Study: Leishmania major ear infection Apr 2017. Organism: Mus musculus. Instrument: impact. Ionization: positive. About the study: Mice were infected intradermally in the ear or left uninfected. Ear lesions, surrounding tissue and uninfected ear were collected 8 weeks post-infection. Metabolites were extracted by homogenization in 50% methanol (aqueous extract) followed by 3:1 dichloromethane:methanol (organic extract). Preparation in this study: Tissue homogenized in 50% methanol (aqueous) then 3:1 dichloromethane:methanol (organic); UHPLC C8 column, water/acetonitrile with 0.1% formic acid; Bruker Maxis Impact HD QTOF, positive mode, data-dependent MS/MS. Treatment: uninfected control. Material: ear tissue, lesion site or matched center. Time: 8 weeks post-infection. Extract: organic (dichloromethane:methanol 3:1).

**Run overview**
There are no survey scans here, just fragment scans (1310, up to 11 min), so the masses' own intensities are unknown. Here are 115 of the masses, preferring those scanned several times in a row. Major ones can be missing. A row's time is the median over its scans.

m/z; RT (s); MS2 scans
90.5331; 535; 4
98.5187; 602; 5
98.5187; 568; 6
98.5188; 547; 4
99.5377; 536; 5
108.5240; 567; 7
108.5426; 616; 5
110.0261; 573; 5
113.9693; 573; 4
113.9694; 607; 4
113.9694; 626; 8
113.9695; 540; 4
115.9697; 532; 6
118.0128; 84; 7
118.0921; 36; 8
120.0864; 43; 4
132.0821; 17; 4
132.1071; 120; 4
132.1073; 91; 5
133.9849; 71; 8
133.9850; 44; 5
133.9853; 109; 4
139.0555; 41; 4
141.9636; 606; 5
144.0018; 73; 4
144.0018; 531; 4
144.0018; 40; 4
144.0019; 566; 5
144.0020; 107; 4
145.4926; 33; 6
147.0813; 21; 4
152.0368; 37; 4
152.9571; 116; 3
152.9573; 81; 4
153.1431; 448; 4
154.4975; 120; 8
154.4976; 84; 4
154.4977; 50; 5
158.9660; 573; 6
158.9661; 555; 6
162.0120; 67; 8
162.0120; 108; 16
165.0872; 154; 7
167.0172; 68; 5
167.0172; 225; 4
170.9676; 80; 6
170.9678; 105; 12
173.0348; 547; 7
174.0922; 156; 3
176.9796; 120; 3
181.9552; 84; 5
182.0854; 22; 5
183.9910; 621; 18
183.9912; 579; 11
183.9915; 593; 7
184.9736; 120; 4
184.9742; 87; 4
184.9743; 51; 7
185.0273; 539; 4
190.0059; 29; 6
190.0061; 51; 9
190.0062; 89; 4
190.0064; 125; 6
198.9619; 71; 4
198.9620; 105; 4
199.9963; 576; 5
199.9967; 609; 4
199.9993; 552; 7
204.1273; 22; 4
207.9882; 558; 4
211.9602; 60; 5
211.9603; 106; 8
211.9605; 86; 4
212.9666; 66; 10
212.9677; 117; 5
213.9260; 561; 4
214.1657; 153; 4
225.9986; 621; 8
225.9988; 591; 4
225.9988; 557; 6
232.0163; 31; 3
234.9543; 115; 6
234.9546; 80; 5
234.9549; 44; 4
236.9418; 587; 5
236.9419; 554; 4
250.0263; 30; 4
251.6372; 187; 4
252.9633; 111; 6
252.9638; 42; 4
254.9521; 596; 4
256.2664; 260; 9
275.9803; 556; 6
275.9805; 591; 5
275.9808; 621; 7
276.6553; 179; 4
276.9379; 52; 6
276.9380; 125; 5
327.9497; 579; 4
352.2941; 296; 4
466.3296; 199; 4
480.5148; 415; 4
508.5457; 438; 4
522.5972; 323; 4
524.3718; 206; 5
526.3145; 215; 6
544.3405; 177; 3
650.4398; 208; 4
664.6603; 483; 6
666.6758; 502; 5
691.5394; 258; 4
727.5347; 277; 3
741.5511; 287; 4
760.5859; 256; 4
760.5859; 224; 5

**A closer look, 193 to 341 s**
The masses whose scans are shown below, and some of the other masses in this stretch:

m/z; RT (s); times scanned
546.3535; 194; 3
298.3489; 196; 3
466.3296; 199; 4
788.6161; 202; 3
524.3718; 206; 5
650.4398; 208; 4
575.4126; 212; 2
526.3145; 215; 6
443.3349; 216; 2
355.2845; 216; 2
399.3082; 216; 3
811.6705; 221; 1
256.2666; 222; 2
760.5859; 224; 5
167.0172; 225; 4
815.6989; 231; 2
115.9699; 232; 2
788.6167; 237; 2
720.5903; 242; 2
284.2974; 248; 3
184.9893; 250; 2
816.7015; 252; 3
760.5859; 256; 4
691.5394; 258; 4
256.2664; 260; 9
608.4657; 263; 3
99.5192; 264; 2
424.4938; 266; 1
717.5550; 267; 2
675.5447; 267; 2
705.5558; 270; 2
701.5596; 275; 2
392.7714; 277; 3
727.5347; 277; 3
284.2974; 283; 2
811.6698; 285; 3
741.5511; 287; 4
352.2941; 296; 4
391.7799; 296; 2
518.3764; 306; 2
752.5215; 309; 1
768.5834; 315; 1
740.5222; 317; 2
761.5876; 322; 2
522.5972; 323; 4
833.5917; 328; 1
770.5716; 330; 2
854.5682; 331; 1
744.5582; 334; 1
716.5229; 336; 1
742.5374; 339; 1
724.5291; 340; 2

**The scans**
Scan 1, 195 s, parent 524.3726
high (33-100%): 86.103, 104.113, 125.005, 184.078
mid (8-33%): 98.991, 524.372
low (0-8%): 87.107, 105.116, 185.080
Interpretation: Composition C26H55NO7P+; not identified further. This scan alone may not settle the call. Much of the strong signal is not assigned to this ion.

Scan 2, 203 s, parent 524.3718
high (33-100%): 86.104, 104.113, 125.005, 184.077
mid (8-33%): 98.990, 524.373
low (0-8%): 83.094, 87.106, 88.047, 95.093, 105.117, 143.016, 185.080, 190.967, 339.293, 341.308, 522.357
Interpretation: Composition C26H55NO7P+; not identified further. This scan alone may not settle the call. Much of the strong signal is not assigned to this ion.

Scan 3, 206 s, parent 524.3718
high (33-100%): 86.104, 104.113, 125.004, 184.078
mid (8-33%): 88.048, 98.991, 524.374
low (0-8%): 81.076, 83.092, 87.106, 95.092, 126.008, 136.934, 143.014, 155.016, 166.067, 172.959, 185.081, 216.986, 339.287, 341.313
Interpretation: Composition C26H55NO7P+; not identified further. Class: Glycerophospholipids. This scan alone may not settle the call.
Annotated peaks: 524.374 C26H55NO7P+ (precursor) | 184.078 C12H10NO+

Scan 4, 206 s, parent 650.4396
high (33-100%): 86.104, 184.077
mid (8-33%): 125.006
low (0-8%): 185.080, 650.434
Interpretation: Tentatively the lipid PC 25:1;O (C33H64NO9P, [M+H]+).
Annotated peaks: 184.077 C12H10NO+

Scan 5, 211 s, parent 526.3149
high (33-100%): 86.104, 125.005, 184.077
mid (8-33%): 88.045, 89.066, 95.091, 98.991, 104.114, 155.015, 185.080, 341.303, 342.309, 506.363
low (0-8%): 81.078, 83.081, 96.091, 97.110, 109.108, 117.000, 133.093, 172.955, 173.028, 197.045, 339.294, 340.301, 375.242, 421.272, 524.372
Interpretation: Likely formula C24H48NO9P ([M+H]+, ion C24H49NO9P+). Class: Glycerophospholipids.
Annotated peaks: 339.294 C21H39O3+ | 184.077 C12H10NO+

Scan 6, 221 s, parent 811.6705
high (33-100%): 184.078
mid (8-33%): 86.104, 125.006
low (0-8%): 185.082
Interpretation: Likely formula C47H91N2O6P ([M+H]+, ion C47H92N2O6P+). Class: Sphingolipids.
Annotated peaks: 184.078 C12H10NO+

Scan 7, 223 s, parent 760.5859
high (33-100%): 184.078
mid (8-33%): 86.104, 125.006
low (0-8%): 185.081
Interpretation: Likely formula C42H82NO8P ([M+H]+, ion C42H83NO8P+). Class: Glycerophospholipids.
Annotated peaks: 184.078 C12H10NO+

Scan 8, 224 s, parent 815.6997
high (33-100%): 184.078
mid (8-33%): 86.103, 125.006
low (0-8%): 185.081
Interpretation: Likely formula C47H95N2O6P ([M+H]+, ion C47H96N2O6P+). Class: Sphingolipids.
Annotated peaks: 184.078 C12H10NO+

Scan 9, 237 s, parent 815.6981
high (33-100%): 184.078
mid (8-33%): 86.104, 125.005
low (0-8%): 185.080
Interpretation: Likely formula C47H95N2O6P ([M+H]+, ion C47H96N2O6P+). Class: Sphingolipids.
Annotated peaks: 184.078 C12H10NO+

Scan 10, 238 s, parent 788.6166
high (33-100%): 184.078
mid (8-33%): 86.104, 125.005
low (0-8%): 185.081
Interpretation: Likely formula C44H86NO8P ([M+H]+, ion C44H87NO8P+). Class: Glycerophospholipids.
Annotated peaks: 184.078 C12H10NO+

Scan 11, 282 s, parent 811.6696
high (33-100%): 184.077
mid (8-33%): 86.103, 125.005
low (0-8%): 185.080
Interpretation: Likely formula C47H91N2O6P ([M+H]+, ion C47H92N2O6P+). Class: Sphingolipids.
Annotated peaks: 184.077 C12H10NO+

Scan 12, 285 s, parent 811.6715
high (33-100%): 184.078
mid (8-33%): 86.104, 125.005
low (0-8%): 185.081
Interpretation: Likely formula C47H91N2O6P ([M+H]+, ion C47H92N2O6P+). Class: Sphingolipids.
Annotated peaks: 184.078 C12H10NO+

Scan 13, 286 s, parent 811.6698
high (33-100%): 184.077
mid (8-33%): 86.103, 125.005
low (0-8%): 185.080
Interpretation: Likely formula C47H91N2O6P ([M+H]+, ion C47H92N2O6P+). Class: Sphingolipids.
Annotated peaks: 184.077 C12H10NO+

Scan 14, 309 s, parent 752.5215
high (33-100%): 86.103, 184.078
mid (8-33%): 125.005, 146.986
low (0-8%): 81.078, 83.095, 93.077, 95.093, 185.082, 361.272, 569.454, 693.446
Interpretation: Likely the lipid PC 34:5 (C42H74NO8P, [M+H]+).
Annotated peaks: 184.078 C12H10NO+ | 146.986 C4H4O4P+

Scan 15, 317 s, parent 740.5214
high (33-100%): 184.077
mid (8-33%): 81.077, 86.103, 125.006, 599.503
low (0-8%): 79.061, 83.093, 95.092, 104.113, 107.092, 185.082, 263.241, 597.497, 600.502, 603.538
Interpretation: Composition C41H75NO8P+; not identified further. Class: Glycerophospholipids.
Annotated peaks: 603.538 C39H71O4+ | 599.503 C39H67O4+ | 184.077 C12H10NO+

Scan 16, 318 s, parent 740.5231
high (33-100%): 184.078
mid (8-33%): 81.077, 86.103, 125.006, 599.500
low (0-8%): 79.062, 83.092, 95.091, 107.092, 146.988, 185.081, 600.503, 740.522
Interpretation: Composition C41H75NO8P+; not identified further.
Annotated peaks: 740.522 C41H75NO8P+ (precursor) | 184.078 C12H10NO+

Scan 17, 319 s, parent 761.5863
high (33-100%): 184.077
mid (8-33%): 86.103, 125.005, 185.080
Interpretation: Best ion formula, uncertain: C41H82N2O8P+. Another ion of the same compound would help confirm this.
Annotated peaks: 184.077 C12H10NO+

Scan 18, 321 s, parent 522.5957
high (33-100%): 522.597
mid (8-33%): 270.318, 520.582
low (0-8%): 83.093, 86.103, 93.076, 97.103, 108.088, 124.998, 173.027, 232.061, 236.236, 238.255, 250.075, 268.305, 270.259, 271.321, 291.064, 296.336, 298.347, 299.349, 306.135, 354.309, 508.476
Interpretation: Best ion formula, uncertain: C36H76N+.

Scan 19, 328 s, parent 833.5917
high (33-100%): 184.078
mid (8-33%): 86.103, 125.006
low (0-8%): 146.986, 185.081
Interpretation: Likely the lipid PC 40:7 (C48H82NO8P, [M+H]+). The selected precursor is its M+1 isotope peak.

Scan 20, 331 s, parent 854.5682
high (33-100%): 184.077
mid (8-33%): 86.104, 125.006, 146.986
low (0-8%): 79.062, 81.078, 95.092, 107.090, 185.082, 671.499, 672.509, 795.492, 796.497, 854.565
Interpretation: Likely formula C50H80NO8P ([M+H]+, ion C50H81NO8P+). Class: Glycerophospholipids.
Annotated peaks: 854.565 C50H81NO8P+ (precursor) | 796.497 C46H71NO8P+ (loss of C4H10) | 184.077 C12H10NO+ | 146.986 C4H4O4P+

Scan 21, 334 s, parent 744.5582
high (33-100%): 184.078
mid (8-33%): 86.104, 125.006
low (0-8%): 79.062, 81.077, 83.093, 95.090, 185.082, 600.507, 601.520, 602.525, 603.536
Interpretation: Best ion formula, uncertain: C41H79NO8P+.
Annotated peaks: 603.536 C39H71O4+ | 601.520 C39H69O4+ | 184.078 C12H10NO+

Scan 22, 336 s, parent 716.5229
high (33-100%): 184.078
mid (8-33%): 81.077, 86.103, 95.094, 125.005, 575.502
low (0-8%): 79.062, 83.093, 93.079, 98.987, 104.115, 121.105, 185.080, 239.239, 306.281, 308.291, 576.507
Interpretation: Composition C39H75NO8P+; not identified further. Class: Glycerophospholipids.
Annotated peaks: 184.078 C12H10NO+

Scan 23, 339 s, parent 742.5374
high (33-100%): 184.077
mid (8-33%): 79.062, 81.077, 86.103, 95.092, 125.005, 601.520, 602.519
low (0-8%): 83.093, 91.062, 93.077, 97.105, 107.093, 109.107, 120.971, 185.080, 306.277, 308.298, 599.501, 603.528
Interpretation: Composition C41H77NO8P+; not identified further. Class: Glycerophospholipids.
Annotated peaks: 602.519 C38H68NO4+ | 601.520 C39H69O4+ | 184.077 C12H10NO+

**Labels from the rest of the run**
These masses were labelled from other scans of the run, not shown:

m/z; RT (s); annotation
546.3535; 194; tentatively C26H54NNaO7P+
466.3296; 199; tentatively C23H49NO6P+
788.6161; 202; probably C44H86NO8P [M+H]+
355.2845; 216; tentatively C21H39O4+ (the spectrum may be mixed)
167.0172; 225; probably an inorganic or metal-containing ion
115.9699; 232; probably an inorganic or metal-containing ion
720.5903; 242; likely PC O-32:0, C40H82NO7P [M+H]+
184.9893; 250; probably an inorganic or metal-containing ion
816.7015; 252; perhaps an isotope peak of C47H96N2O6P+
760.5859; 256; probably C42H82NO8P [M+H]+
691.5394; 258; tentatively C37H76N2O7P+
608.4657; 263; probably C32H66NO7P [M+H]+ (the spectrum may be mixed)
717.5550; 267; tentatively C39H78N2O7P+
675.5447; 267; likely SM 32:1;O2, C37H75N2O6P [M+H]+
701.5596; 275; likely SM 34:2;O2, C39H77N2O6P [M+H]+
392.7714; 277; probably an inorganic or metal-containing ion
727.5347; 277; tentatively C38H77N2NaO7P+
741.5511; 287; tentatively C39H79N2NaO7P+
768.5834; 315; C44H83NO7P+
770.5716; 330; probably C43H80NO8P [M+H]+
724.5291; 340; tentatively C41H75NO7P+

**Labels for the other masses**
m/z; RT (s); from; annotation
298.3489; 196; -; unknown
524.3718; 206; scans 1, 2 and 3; probably C26H55NO7P+ (the spectrum may be mixed)
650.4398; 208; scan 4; tentatively PC 25:1;O, C33H64NO9P [M+H]+
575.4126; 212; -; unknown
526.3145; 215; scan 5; probably C24H48NO9P [M+H]+
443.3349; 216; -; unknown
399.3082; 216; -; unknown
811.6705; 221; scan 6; probably C47H91N2O6P [M+H]+
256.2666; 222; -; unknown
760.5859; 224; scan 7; probably C42H82NO8P [M+H]+
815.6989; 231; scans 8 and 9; probably C47H95N2O6P [M+H]+
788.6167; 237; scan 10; probably C44H86NO8P [M+H]+
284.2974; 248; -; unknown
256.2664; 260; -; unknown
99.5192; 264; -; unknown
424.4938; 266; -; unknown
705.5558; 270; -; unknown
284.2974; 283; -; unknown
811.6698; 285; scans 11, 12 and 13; probably C47H91N2O6P [M+H]+
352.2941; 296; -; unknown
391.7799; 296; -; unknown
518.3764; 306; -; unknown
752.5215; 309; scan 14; likely PC 34:5, C42H74NO8P [M+H]+
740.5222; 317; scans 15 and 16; C41H75NO8P+
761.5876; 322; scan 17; tentatively C41H82N2O8P+
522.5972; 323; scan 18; tentatively C36H76N+
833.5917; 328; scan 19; perhaps an isotope peak of C48H83NO8P+
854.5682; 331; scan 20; probably C50H80NO8P [M+H]+
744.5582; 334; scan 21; tentatively C41H79NO8P+
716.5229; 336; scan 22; C39H75NO8P+
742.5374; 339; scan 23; C41H77NO8P+